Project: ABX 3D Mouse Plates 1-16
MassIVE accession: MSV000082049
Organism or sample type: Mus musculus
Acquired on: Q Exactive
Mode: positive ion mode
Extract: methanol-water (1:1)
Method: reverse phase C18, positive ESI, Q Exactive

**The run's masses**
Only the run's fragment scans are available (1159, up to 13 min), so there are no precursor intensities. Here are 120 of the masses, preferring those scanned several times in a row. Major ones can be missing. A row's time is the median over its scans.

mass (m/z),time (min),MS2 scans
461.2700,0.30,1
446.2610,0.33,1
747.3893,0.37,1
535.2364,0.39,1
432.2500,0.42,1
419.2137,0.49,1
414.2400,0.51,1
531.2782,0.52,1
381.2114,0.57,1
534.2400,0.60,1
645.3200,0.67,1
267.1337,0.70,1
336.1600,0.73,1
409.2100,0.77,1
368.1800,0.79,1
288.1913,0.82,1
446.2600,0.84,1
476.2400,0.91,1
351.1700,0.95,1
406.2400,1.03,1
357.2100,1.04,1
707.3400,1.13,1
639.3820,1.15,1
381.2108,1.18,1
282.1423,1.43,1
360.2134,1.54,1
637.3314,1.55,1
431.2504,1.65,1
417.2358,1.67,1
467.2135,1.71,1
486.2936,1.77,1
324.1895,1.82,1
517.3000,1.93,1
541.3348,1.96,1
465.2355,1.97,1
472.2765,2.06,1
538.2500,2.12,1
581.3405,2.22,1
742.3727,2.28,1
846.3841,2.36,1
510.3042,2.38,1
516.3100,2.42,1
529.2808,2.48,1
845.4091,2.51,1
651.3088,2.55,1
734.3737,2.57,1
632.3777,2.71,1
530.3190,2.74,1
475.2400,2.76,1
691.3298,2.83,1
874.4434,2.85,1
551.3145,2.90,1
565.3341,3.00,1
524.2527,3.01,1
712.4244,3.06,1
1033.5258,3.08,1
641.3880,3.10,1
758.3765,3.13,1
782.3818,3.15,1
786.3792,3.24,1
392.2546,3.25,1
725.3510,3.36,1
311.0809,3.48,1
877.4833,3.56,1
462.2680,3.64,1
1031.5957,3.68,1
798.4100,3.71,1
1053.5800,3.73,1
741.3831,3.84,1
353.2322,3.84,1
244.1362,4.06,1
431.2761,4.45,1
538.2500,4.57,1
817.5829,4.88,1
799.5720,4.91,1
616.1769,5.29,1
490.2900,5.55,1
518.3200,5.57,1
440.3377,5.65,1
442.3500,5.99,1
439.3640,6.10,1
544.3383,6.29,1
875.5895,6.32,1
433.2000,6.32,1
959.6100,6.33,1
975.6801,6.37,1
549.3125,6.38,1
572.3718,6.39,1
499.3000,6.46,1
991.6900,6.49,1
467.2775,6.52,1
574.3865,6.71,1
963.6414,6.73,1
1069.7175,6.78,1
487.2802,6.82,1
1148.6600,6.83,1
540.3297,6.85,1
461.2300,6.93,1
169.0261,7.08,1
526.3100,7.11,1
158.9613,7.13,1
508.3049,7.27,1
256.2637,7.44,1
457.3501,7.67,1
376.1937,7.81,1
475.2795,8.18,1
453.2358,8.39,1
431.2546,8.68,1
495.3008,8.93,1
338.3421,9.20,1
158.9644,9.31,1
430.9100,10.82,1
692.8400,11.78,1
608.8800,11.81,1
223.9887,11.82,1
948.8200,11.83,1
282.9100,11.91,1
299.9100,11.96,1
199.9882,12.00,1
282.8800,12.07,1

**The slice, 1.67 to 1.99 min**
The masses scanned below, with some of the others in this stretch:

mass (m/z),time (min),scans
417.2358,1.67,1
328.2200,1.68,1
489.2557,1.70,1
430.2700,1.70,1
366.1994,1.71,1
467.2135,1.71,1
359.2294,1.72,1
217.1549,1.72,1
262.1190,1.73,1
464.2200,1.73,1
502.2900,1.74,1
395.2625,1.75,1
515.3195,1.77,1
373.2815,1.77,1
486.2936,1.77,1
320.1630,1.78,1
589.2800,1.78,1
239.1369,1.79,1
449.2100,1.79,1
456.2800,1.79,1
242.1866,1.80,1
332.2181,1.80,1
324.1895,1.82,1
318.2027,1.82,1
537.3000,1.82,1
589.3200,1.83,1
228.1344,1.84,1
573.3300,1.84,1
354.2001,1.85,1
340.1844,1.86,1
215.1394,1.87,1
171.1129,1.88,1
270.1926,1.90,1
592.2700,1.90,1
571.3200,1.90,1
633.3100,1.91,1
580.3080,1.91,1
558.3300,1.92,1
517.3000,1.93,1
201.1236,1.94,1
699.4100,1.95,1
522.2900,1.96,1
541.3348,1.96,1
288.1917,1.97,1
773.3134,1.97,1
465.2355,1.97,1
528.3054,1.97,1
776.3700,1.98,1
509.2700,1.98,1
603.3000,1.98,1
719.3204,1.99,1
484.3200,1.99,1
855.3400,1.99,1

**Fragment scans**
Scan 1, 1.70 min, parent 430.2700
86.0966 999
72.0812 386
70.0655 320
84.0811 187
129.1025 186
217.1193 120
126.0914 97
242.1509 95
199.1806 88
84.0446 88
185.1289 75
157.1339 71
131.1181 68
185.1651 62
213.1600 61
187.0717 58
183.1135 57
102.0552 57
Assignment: Ranked ion formulas (unconfirmed): C24H36N3O4+, score 0.61. Top candidate: [M+H]+ of C24H35N3O4. If C24H36N3O4+: assigned product ions: 242.1509 C11H20N3O3+, 217.1193 C9H17N2O4+, 213.1600 C11H21N2O2+, 199.1806 C11H23N2O+, 187.0717 C7H11N2O4+, 185.1651 C10H21N2O+, 185.1289 C9H17N2O2+, 183.1135 C9H15N2O2+, 157.1339 C8H17N2O+, 131.1181 C6H15N2O+, 126.0914 C7H12NO+, 102.0552 C4H8NO2+, 86.0966 C5H12N+, 84.0811 C5H10N+, 84.0446 C4H6NO+, 72.0812 C4H10N+, 70.0655 C4H8N+. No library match.

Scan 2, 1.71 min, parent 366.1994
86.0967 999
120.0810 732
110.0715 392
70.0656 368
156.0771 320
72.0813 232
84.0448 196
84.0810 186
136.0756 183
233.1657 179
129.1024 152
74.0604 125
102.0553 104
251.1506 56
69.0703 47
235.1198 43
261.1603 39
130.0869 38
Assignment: Small ions: 156.0771 C6H10N3O2+, 120.0810 C8H10N+, 110.0715 C5H8N3+, 102.0553 C4H8NO2+, 86.0967 C5H12N+, 84.0810 C5H10N+, 84.0448 C4H6NO+, 74.0604 C3H8NO+, 72.0813 C4H10N+, 70.0656 C4H8N+. Often a marker: 120.0810 (phenylalanine immonium), 110.0715 (histidine immonium), 86.0967 (leucine or isoleucine immonium); isomers are possible. No confident formula. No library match.

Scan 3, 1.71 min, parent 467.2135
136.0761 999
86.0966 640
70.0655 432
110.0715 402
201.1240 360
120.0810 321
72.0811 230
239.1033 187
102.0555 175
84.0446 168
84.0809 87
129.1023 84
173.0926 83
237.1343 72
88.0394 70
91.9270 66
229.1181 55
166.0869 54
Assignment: Tentative composition C21H31N4O8+. This spectrum alone may not be enough to confirm it. Estimated probability 0.63.
Peak assignments:
  70.0655 = C4H8N+
  72.0811 = C4H10N+
  84.0446 = C4H6NO+
  84.0809 = C5H10N+
  86.0966 = C5H12N+
  88.0394 = C3H6NO2+
  102.0555 = C4H8NO2+
  110.0715 = C5H8N3+
  120.0810 = C8H10N+
  136.0761 = C8H10NO+
  166.0869 = C9H12NO2+
  173.0926 = C7H13N2O3+
  201.1240 = C9H17N2O3+
  229.1181 = C10H17N2O4+
  239.1033 = C11H15N2O4+
Chance of each structure for C21H30N4O8 [M+H]+:
  8% CC(C)C(NC(=O)C(CC(=O)O)NC(=O)C(N)Cc1ccccc1)C(=O)NC(CO)C(=O)O (in silico)
  3% CC(C)C(NC(=O)C(Cc1ccccc1)NC(=O)C(N)CC(=O)O)C(=O)NC(CO)C(=O)O (in silico)
  89% other

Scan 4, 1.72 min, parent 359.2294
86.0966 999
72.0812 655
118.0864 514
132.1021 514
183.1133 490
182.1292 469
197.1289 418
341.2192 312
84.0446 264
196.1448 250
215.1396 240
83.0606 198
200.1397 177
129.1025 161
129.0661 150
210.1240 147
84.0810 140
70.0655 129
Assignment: [M+H]+ of C16H30N4O5; a weak lead is Gln-Val-Leu, CC(C)CC(NC(=O)C(NC(=O)C(N)CCC(N)=O)C(C)C)C(=O)O or something close to it. Estimated probability 0.51.
Peak assignments:
  70.0655 = C4H8N+
  72.0812 = C4H10N+
  83.0606 = C4H7N2+
  84.0446 = C4H6NO+
  84.0810 = C5H10N+
  86.0966 = C5H12N+
  118.0864 = C5H12NO2+
  129.0661 = C5H9N2O2+
  132.1021 = C6H14NO2+
  182.1292 = C9H16N3O+
  183.1133 = C9H15N2O2+
  196.1448 = C10H18N3O+
  197.1289 = C10H17N2O2+
  200.1397 = C9H18N3O2+
  210.1240 = C10H16N3O2+
  215.1396 = C10H19N2O3+
  341.2192 = C16H29N4O4+
Chance of each structure for C16H30N4O5 [M+H]+:
  33% Gln-Val-Leu, CC(C)CC(NC(=O)C(NC(=O)C(N)CCC(N)=O)C(C)C)C(=O)O
  12% Gln-Val-Ile, CCC(C)C(NC(=O)C(NC(=O)C(N)CCC(N)=O)C(C)C)C(=O)O
  55% other

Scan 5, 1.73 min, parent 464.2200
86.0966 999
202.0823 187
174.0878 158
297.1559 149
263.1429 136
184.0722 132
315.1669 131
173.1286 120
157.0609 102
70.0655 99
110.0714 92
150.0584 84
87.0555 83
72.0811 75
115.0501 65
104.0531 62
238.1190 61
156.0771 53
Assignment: Ion C18H34N5O7S+, likely [M+H]+ of C18H33N5O7S; structure open. Estimated probability 0.85. Likely class: Polypeptides.
Peak assignments:
  70.0655 = C4H8N+
  72.0811 = C4H10N+
  86.0966 = C5H12N+
  87.0555 = C3H7N2O+
  104.0531 = C4H10NS+
  110.0714 = C5H8N3+
  115.0501 = C4H7N2O2+
  150.0584 = C5H12NO2S+
  156.0771 = C6H10N3O2+
  157.0609 = C6H9N2O3+
  173.1286 = C8H17N2O2+
  174.0878 = C6H12N3O3+
  202.0823 = C7H12N3O4+
  238.1190 = C11H16N3O3+
  263.1429 = C11H23N2O3S+
  297.1559 = C13H21N4O4+
  315.1669 = C13H23N4O5+
Chance of each structure for C18H33N5O7S [M+H]+:
  10% CCC(C)C(NC(=O)C(CO)NC(=O)C(N)CC(N)=O)C(=O)NC(CCSC)C(=O)O (in silico)
  6% CSCCC(NC(=O)C(CC(C)C)NC(=O)C(CO)NC(=O)C(N)CC(N)=O)C(=O)O (in silico)
  84% other

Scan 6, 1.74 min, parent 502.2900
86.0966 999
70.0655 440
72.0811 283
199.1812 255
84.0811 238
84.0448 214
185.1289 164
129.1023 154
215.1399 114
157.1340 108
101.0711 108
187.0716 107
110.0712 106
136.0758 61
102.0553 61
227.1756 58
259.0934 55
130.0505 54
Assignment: Small ions: 157.1340 C8H17N2O+, 136.0758 C8H10NO+, 130.0505 C5H8NO3+, 110.0712 C5H8N3+, 102.0553 C4H8NO2+, 101.0711 C4H9N2O+, 86.0966 C5H12N+, 84.0811 C5H10N+, 84.0448 C4H6NO+, 72.0811 C4H10N+, 70.0655 C4H8N+. Often a marker: 86.0966 (leucine or isoleucine immonium), 84.0811 (lysine or pipecolate immonium), 84.0448 (glutamate or glutamine fragment); isomers are possible. No confident formula. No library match.

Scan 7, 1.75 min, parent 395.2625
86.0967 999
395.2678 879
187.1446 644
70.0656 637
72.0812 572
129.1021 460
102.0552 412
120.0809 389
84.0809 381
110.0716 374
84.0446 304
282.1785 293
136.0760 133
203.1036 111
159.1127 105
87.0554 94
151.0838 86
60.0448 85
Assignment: Small ions: 136.0760 C8H10NO+, 120.0809 C8H10N+, 110.0716 C5H8N3+, 102.0552 C4H8NO2+, 87.0554 C3H7N2O+, 86.0967 C5H12N+, 84.0809 C5H10N+, 84.0446 C4H6NO+, 72.0812 C4H10N+, 70.0656 C4H8N+, 60.0448 C2H6NO+. Often a marker: 120.0809 (phenylalanine immonium), 110.0716 (histidine immonium), 86.0967 (leucine or isoleucine immonium); isomers are possible. No confident formula. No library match.

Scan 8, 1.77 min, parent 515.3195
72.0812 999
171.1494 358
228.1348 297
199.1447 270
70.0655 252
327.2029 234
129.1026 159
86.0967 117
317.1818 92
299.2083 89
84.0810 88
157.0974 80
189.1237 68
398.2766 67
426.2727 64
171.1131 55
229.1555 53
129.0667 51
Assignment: Ion C23H43N6O7+, likely [M+H]+ of C23H42N6O7; structure open. Estimated probability 0.82.
Peak assignments:
  70.0655 = C4H8N+
  72.0812 = C4H10N+
  84.0810 = C5H10N+
  86.0967 = C5H12N+
  129.0667 = C5H9N2O2+
  157.0974 = C7H13N2O2+
  171.1131 = C8H15N2O2+
  171.1494 = C9H19N2O+
  189.1237 = C8H17N2O3+
  199.1447 = C10H19N2O2+
  228.1348 = C10H18N3O3+
  229.1555 = C11H21N2O3+
  299.2083 = C14H27N4O3+
  317.1818 = C13H25N4O5+
  327.2029 = C15H27N4O4+
  398.2766 = C19H36N5O4+
  426.2727 = C20H36N5O5+
Chance of each structure for C23H42N6O7 [M+H]+:
  13% CC(NC(=O)C(NC(=O)C(C)NC(=O)CNC(=O)C(NC(=O)C(N)C(C)C)C(C)C)C(C)C)C(=O)O (in silico)
  87% other

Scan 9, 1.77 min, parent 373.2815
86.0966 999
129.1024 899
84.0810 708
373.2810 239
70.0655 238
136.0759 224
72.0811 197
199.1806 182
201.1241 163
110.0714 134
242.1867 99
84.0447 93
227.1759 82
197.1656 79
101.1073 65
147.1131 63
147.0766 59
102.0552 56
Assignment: [M+H]+ of C18H36N4O4; a weak lead is Ile-Lys-Leu, CCC(C)C(N)C(=O)NC(CCCCN)C(=O)NC(CC(C)C)C(=O)O or something close to it. Estimated probability 0.52.
Peak assignments:
  70.0655 = C4H8N+
  72.0811 = C4H10N+
  84.0447 = C4H6NO+
  84.0810 = C5H10N+
  86.0966 = C5H12N+
  101.1073 = C5H13N2+
  102.0552 = C4H8NO2+
  110.0714 = C5H8N3+
  136.0759 = C8H10NO+
  147.0766 = C5H11N2O3+
  147.1131 = C6H15N2O2+
  197.1656 = C11H21N2O+
  199.1806 = C11H23N2O+
  201.1241 = C9H17N2O3+
  227.1759 = C12H23N2O2+
  242.1867 = C12H24N3O2+
  373.2810 = C18H37N4O4+ precursor

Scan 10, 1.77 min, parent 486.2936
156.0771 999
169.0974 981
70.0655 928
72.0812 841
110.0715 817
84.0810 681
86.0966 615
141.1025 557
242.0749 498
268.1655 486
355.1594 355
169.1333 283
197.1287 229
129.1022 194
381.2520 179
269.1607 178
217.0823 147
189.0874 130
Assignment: Tentative composition C22H40N5O7+. Estimated probability 0.69.
Peak assignments:
  70.0655 = C4H8N+
  72.0812 = C4H10N+
  84.0810 = C5H10N+
  86.0966 = C5H12N+
  110.0715 = C5H8N3+
  141.1025 = C7H13N2O+
  156.0771 = C6H10N3O2+
  169.0974 = C8H13N2O2+
  169.1333 = C9H17N2O+
  189.0874 = C7H13N2O4+
  197.1287 = C10H17N2O2+
  217.0823 = C8H13N2O5+
  268.1655 = C13H22N3O3+

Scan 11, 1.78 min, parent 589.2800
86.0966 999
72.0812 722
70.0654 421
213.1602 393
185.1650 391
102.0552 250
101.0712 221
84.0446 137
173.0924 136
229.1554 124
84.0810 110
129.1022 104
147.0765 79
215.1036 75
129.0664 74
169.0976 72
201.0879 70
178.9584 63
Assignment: Small ions: 173.0924 C7H13N2O3+, 169.0976 C8H13N2O2+, 147.0765 C5H11N2O3+, 129.0664 C5H9N2O2+, 102.0552 C4H8NO2+, 101.0712 C4H9N2O+, 86.0966 C5H12N+, 84.0810 C5H10N+, 84.0446 C4H6NO+, 72.0812 C4H10N+, 70.0654 C4H8N+. Often a marker: 86.0966 (leucine or isoleucine immonium), 70.0654 (proline immonium); isomers are possible. No confident formula. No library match.

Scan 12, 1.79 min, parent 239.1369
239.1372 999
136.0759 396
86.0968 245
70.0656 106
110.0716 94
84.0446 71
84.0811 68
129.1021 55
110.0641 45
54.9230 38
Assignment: Ion C10H20N2NaO3+, likely [M+Na]+ of C10H20N2O3; structure open. This ion alone may not settle the call. Estimated probability 0.92.
Peak assignments:
  70.0656 = C4H8N+
  84.0446 = C4H6NO+
  84.0811 = C5H10N+
  86.0968 = C5H12N+
  136.0759 = C8H10NO+
  239.1372 = C10H20N2NaO3+ precursor

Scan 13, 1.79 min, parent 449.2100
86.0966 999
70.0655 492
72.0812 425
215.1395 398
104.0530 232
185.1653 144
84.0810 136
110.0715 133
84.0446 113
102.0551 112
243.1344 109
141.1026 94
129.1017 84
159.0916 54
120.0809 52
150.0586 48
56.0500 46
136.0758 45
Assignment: Small ions: 159.0916 C10H11N2+, 141.1026 C7H13N2O+, 120.0809 C8H10N+, 110.0715 C5H8N3+, 102.0551 C4H8NO2+, 86.0966 C5H12N+, 84.0810 C5H10N+, 84.0446 C4H6NO+, 72.0812 C4H10N+, 70.0655 C4H8N+. Often a marker: 86.0966 (leucine or isoleucine immonium), 70.0655 (proline immonium); isomers are possible. Ranked ion formulas (unconfirmed): C23H33N2O5S+, score 0.11. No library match.

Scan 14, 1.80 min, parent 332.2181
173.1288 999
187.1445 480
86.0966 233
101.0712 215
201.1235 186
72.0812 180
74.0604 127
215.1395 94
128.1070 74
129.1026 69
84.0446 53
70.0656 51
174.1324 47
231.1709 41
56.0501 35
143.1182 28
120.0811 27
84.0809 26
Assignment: Ion C15H30N3O5+, likely [M+H]+ of C15H29N3O5; structure open. Estimated probability 0.98.
Peak assignments:
  70.0656 = C4H8N+
  72.0812 = C4H10N+
  74.0604 = C3H8NO+
  84.0446 = C4H6NO+
  86.0966 = C5H12N+
  101.0712 = C4H9N2O+
  128.1070 = C7H14NO+
  173.1288 = C8H17N2O2+
  187.1445 = C9H19N2O2+
  201.1235 = C9H17N2O3+
  215.1395 = C10H19N2O3+
  231.1709 = C11H23N2O3+
Chance of each structure for C15H29N3O5 [M+H]+:
  20% Thr-Val-Leu, CC(C)CC(NC(=O)C(NC(=O)C(N)C(C)O)C(C)C)C(=O)O
  14% Thr-Val-Ile, CCC(C)C(NC(=O)C(NC(=O)C(N)C(C)O)C(C)C)C(=O)O
  66% other

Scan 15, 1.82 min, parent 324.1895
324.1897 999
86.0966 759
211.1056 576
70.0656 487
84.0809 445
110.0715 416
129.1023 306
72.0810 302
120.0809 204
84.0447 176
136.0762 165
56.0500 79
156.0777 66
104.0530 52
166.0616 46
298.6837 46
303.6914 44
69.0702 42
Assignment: Ion C14H27N3NaO4+, likely [M+Na]+ of C14H27N3O4; structure open. Estimated probability 0.79.
Peak assignments:
  56.0500 = C3H6N+
  69.0702 = C5H9+
  70.0656 = C4H8N+
  72.0810 = C4H10N+
  84.0447 = C4H6NO+
  84.0809 = C5H10N+
  86.0966 = C5H12N+
  110.0715 = C5H8N3+
  120.0809 = C8H10N+
  136.0762 = C8H10NO+
  166.0616 = C7H8N3O2+
  211.1056 = C8H16N2NaO3+
  324.1897 = C14H27N3NaO4+ precursor

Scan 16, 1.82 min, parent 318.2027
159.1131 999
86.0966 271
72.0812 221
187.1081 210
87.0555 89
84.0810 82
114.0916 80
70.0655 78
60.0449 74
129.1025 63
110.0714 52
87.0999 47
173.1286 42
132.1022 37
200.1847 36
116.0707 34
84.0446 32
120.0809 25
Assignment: Ion C14H28N3O5+, likely [M+H]+ of C14H27N3O5; structure open. Estimated probability 0.96. Likely class: Carboxylic acids and derivatives.
Peak assignments:
  60.0449 = C2H6NO+
  70.0655 = C4H8N+
  72.0812 = C4H10N+
  84.0810 = C5H10N+
  86.0966 = C5H12N+
  87.0555 = C3H7N2O+
  110.0714 = C5H8N3+
  114.0916 = C6H12NO+
  159.1131 = C7H15N2O2+
  173.1286 = C8H17N2O2+
  187.1081 = C8H15N2O3+
Chance of each structure for C14H27N3O5 [M+H]+:
  20% Ser-Val-Ile, CCC(C)C(NC(=O)C(NC(=O)C(N)CO)C(C)C)C(=O)O
  15% Ser-Val-Leu, CC(C)CC(NC(=O)C(NC(=O)C(N)CO)C(C)C)C(=O)O
  7% Ser-Leu-Val, CC(C)CC(NC(=O)C(N)CO)C(=O)NC(C(=O)O)C(C)C
  58% other

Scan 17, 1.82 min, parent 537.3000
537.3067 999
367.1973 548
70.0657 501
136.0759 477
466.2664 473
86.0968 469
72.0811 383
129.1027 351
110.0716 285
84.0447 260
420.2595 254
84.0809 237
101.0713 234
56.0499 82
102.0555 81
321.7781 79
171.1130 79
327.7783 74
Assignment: Elutes with scan 8, and together they fit one molecule, C23H42N6O7, as [M+H]+ there and [M+Na]+ here. From this scan alone: Small ions: 171.1130 C8H15N2O2+, 136.0759 C8H10NO+, 110.0716 C5H8N3+, 102.0555 C4H8NO2+, 101.0713 C4H9N2O+, 86.0968 C5H12N+, 84.0809 C5H10N+, 84.0447 C4H6NO+, 72.0811 C4H10N+, 70.0657 C4H8N+, 56.0499 C3H6N+. Often a marker: 136.0759 (tyrosine immonium), 110.0716 (histidine immonium), 86.0968 (leucine or isoleucine immonium); isomers are possible. No confident formula. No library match.

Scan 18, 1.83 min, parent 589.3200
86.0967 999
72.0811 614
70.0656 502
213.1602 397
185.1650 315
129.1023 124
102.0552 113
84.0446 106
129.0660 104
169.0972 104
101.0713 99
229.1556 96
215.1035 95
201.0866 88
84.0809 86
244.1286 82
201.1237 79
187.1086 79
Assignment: Tentative composition C25H45N6O10+. This ion alone may not settle the call. Estimated probability 0.71.
Peak assignments:
  70.0656 = C4H8N+
  72.0811 = C4H10N+
  84.0446 = C4H6NO+
  84.0809 = C5H10N+
  86.0967 = C5H12N+
  101.0713 = C4H9N2O+
  102.0552 = C4H8NO2+
  129.0660 = C5H9N2O2+
  169.0972 = C8H13N2O2+
  185.1650 = C10H21N2O+
  187.1086 = C8H15N2O3+
  201.0866 = C8H13N2O4+
  201.1237 = C9H17N2O3+
  213.1602 = C11H21N2O2+
  229.1556 = C11H21N2O3+

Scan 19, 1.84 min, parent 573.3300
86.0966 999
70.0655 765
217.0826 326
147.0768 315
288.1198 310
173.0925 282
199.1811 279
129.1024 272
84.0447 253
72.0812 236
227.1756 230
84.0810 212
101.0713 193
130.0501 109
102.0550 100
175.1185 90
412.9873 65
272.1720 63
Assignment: Small ions: 173.0925 C7H13N2O3+, 147.0768 C5H11N2O3+, 130.0501 C5H8NO3+, 102.0550 C4H8NO2+, 101.0713 C4H9N2O+, 86.0966 C5H12N+, 84.0810 C5H10N+, 84.0447 C4H6NO+, 72.0812 C4H10N+, 70.0655 C4H8N+. Often a marker: 86.0966 (leucine or isoleucine immonium), 84.0810 (lysine or pipecolate immonium), 84.0447 (glutamate or glutamine fragment); isomers are possible. No confident formula. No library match.

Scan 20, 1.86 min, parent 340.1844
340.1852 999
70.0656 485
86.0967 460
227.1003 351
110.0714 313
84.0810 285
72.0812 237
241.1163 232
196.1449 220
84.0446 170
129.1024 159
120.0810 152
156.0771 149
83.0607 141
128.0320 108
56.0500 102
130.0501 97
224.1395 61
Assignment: Comes out with scan 16, and together they fit one molecule, C14H27N3O5, as [M+H]+ there and [M+Na]+ here. That would make the ion C14H27N3NaO5+.
Peak assignments:
  56.0500 = C3H6N+
  70.0656 = C4H8N+
  72.0812 = C4H10N+
  83.0607 = C4H7N2+
  84.0446 = C4H6NO+
  84.0810 = C5H10N+
  86.0967 = C5H12N+
  110.0714 = C5H8N3+
  120.0810 = C8H10N+
  128.0320 = C3H7NNaO3+
  130.0501 = C5H8NO3+
  156.0771 = C6H10N3O2+
  196.1449 = C10H18N3O+
  224.1395 = C11H18N3O2+
  227.1003 = C8H16N2NaO4+
  241.1163 = C9H18N2NaO4+
  340.1852 = C14H27N3NaO5+ precursor

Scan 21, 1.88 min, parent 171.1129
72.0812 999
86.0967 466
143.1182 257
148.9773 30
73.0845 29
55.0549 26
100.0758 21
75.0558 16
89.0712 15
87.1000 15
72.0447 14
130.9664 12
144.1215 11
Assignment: Composition C8H15N2O2+; not identified further. A better scan would help confirm this. Estimated probability 0.98.
Peak assignments:
  72.0812 = C4H10N+
  86.0967 = C5H12N+
  143.1182 = C7H15N2O+
Chance of each structure for C8H14N2O2 [M+H]+:
  11% 2-methyl-5-propan-2-yl-2,5-dihydropyrazine-3,6-diol, CC1N=C(O)C(C(C)C)N=C1O
  3% 3-(2-methylpropyl)piperazine-2,5-dione, CC(C)CC1NC(=O)CNC1=O
  86% other

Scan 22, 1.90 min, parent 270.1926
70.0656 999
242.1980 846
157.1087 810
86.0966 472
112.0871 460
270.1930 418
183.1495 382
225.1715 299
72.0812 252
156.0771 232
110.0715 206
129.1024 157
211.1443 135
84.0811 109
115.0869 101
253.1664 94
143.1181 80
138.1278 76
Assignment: Tentative composition C12H24N5O2+. Estimated probability 0.82.
Peak assignments:
  70.0656 = C4H8N+
  72.0812 = C4H10N+
  84.0811 = C5H10N+
  86.0966 = C5H12N+
  110.0715 = C5H8N3+
  112.0871 = C5H10N3+
  115.0869 = C5H11N2O+
  138.1278 = C9H16N+
  143.1181 = C7H15N2O+
  156.0771 = C6H10N3O2+
  157.1087 = C6H13N4O+
  183.1495 = C10H19N2O+
  211.1443 = C11H19N2O2+
  225.1715 = C11H21N4O+
  242.1980 = C11H24N5O+
  253.1664 = C12H21N4O2+
  270.1930 = C12H24N5O2+ precursor

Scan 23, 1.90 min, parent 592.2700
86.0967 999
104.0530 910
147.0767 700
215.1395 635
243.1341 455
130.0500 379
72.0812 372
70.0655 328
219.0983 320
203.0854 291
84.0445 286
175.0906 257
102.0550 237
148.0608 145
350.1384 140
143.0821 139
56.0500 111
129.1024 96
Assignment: Small ions: 148.0608 C5H10NO4+, 147.0767 C5H11N2O3+, 143.0821 C6H11N2O2+, 130.0500 C5H8NO3+, 102.0550 C4H8NO2+, 86.0967 C5H12N+, 84.0445 C4H6NO+, 72.0812 C4H10N+, 70.0655 C4H8N+, 56.0500 C3H6N+. Often a marker: 86.0967 (leucine or isoleucine immonium), 84.0445 (glutamate or glutamine fragment), 70.0655 (proline immonium); isomers are possible. No confident formula. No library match.

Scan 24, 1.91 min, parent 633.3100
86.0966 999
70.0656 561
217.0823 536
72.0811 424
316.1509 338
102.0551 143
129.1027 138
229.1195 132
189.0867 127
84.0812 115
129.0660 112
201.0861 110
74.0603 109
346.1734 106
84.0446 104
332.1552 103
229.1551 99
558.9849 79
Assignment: Tentative composition C26H45N6O12+. Estimated probability 0.67.
Peak assignments:
  70.0656 = C4H8N+
  72.0811 = C4H10N+
  74.0603 = C3H8NO+
  84.0446 = C4H6NO+
  84.0812 = C5H10N+
  86.0966 = C5H12N+
  102.0551 = C4H8NO2+
  129.0660 = C5H9N2O2+
  189.0867 = C7H13N2O4+
  201.0861 = C6H11N5O3+•
  217.0823 = C8H13N2O5+
  229.1551 = C11H21N2O3+
  316.1509 = C13H22N3O6+
  332.1552 = C11H26NO10+
  346.1734 = C13H24N5O6+

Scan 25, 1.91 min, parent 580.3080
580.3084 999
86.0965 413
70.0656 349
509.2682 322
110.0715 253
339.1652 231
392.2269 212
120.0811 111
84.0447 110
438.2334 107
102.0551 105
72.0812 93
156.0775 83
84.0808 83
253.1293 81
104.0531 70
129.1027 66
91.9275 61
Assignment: Small ions: 120.0811 C8H10N+, 110.0715 C5H8N3+, 102.0551 C4H8NO2+, 86.0965 C5H12N+, 84.0808 C5H10N+, 84.0447 C4H6NO+, 72.0812 C4H10N+, 70.0656 C4H8N+. Often a marker: 120.0811 (phenylalanine immonium), 110.0715 (histidine immonium), 86.0965 (leucine or isoleucine immonium); isomers are possible. No confident formula. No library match.

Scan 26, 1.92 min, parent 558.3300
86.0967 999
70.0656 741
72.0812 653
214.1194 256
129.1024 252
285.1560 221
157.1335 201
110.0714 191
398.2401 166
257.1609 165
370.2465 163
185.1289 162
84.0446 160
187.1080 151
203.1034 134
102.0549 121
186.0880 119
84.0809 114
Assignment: Small ions: 157.1335 C8H17N2O+, 110.0714 C5H8N3+, 102.0549 C4H8NO2+, 86.0967 C5H12N+, 84.0809 C5H10N+, 84.0446 C4H6NO+, 72.0812 C4H10N+, 70.0656 C4H8N+. Often a marker: 110.0714 (histidine immonium), 86.0967 (leucine or isoleucine immonium), 84.0446 (glutamate or glutamine fragment); isomers are possible. No confident formula. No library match.

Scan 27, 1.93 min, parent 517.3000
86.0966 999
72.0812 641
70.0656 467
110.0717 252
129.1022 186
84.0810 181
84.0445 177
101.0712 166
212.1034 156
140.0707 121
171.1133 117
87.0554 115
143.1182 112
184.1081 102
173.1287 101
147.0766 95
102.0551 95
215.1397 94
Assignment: Tentative composition C22H41N6O8+. A better scan would help confirm this. Estimated probability 0.69.
Peak assignments:
  70.0656 = C4H8N+
  72.0812 = C4H10N+
  84.0445 = C4H6NO+
  84.0810 = C5H10N+
  86.0966 = C5H12N+
  87.0554 = C3H7N2O+
  101.0712 = C4H9N2O+
  102.0551 = C4H8NO2+
  110.0717 = C5H8N3+
  140.0707 = C7H10NO2+
  143.1182 = C7H15N2O+
  147.0766 = C5H11N2O3+
  171.1133 = C8H15N2O2+
  173.1287 = C8H17N2O2+
  184.1081 = C8H14N3O2+
  212.1034 = C9H14N3O3+
  215.1397 = C10H19N2O3+

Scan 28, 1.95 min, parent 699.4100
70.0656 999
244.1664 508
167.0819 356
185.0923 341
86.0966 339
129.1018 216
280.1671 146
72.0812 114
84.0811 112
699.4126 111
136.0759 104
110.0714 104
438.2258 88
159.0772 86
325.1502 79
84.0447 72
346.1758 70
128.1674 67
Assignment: Small ions: 167.0819 C8H11N2O2+, 159.0772 C6H11N2O3+, 136.0759 C8H10NO+, 110.0714 C5H8N3+, 86.0966 C5H12N+, 84.0811 C5H10N+, 84.0447 C4H6NO+, 72.0812 C4H10N+, 70.0656 C4H8N+. Often a marker: 86.0966 (leucine or isoleucine immonium), 70.0656 (proline immonium); isomers are possible. Ranked ion formulas (unconfirmed): C42H53F2N4O3+, score 0.28. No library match.

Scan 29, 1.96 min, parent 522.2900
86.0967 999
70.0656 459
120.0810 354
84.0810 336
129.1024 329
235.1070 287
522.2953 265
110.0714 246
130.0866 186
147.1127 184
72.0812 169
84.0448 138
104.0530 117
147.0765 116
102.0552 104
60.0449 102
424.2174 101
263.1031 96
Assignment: Tentative composition C25H40N5O7+. Estimated probability 0.72.
Peak assignments:
  60.0449 = C2H6NO+
  70.0656 = C4H8N+
  72.0812 = C4H10N+
  84.0448 = C4H6NO+
  84.0810 = C5H10N+
  86.0967 = C5H12N+
  102.0552 = C4H8NO2+
  110.0714 = C5H8N3+
  120.0810 = C8H10N+
  130.0866 = C6H12NO2+
  147.0765 = C5H11N2O3+
  147.1127 = C6H15N2O2+
  235.1070 = C10H13N5O2+•
  263.1031 = C13H15N2O4+
  522.2953 = C25H40N5O7+ precursor

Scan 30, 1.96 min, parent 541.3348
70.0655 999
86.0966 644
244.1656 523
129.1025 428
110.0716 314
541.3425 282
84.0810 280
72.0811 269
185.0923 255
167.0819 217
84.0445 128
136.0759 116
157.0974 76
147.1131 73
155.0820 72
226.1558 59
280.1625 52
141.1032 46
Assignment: Ion C25H45N6O7+, likely [M+H]+ of C25H44N6O7; structure open. Estimated probability 0.82.
Peak assignments:
  70.0655 = C4H8N+
  72.0811 = C4H10N+
  84.0445 = C4H6NO+
  84.0810 = C5H10N+
  86.0966 = C5H12N+
  110.0716 = C5H8N3+
  136.0759 = C8H10NO+
  141.1032 = C7H13N2O+
  147.1131 = C6H15N2O2+
  155.0820 = C7H11N2O2+
  157.0974 = C7H13N2O2+
  167.0819 = C8H11N2O2+
  185.0923 = C8H13N2O3+
  226.1558 = C11H20N3O2+
  244.1656 = C11H22N3O3+
  280.1625 = C9H22N5O5+

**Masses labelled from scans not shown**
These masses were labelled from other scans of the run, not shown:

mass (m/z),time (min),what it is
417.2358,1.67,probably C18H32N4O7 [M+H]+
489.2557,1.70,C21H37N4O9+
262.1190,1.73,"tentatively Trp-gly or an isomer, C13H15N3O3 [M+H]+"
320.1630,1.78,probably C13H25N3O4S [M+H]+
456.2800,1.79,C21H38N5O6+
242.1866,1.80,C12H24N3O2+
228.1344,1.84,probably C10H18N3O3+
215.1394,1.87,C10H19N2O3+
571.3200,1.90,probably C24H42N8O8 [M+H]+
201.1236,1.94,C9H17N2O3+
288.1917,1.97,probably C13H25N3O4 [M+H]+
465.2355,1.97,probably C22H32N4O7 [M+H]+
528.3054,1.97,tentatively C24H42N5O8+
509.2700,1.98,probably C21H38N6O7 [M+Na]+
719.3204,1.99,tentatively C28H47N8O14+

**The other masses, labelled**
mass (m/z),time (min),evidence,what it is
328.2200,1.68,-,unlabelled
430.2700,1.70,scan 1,unlabelled
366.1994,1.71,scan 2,unlabelled
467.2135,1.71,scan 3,tentatively C21H31N4O8+
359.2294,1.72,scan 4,"tentatively Gln-Val-Leu or an isomer, C16H30N4O5 [M+H]+"
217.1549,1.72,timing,probably [M+H]+ of the molecule that gives 239.1369 (C10H20N2O3)
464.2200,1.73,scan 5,probably C18H33N5O7S [M+H]+
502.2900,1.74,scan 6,unlabelled
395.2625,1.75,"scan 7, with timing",probably [M+Na]+ of the molecule that gives 373.2815 (tentatively Ile-Lys-Leu or an isomer)
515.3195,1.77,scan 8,probably C23H42N6O7 [M+H]+
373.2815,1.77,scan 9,"tentatively Ile-Lys-Leu or an isomer, C18H36N4O4 [M+H]+"
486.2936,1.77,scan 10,tentatively C22H40N5O7+
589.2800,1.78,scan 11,unlabelled
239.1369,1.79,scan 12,probably C10H20N2O3 [M+Na]+
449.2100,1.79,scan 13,unlabelled
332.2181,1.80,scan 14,probably C15H29N3O5 [M+H]+
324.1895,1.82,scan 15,probably C14H27N3O4 [M+Na]+
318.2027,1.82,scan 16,probably C14H27N3O5 [M+H]+
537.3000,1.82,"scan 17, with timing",probably [M+Na]+ of the molecule that gives 515.3195 (C23H42N6O7)
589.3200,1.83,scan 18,tentatively C25H45N6O10+
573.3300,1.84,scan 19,unlabelled
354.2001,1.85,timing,probably [M+Na]+ of the molecule that gives 332.2181 (C15H29N3O5)
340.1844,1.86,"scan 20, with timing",probably [M+Na]+ of the molecule that gives 318.2027 (C14H27N3O5)
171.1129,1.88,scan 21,probably C8H15N2O2+
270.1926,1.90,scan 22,tentatively C12H24N5O2+
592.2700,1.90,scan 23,unlabelled
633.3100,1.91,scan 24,tentatively C26H45N6O12+
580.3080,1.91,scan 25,unlabelled
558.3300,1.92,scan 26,unlabelled
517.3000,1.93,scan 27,tentatively C22H41N6O8+
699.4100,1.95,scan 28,unlabelled
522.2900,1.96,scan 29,tentatively C25H40N5O7+
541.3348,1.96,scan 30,probably C25H44N6O7 [M+H]+
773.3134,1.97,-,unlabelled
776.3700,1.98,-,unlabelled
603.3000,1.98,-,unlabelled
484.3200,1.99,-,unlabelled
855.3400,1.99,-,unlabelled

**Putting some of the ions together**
- At 1.77 min, 2 masses probably come from one molecule, C23H42N6O7: 515.3195 [M+H]+ and 537.3000 [M+Na]+.
- At 1.77 min, 2 masses probably come from one molecule, tentatively Ile-Lys-Leu or an isomer (C18H36N4O4): 373.2815 [M+H]+ and 395.2625 [M+Na]+.
- At 1.79 min, 2 masses probably come from one molecule, C10H20N2O3: 239.1369 [M+Na]+ and 217.1549 [M+H]+.
- At 1.80 min, 2 masses probably come from one molecule, C15H29N3O5: 332.2181 [M+H]+ and 354.2001 [M+Na]+.
- At 1.82 min, 2 masses probably come from one molecule, C14H27N3O5: 318.2027 [M+H]+ and 340.1844 [M+Na]+.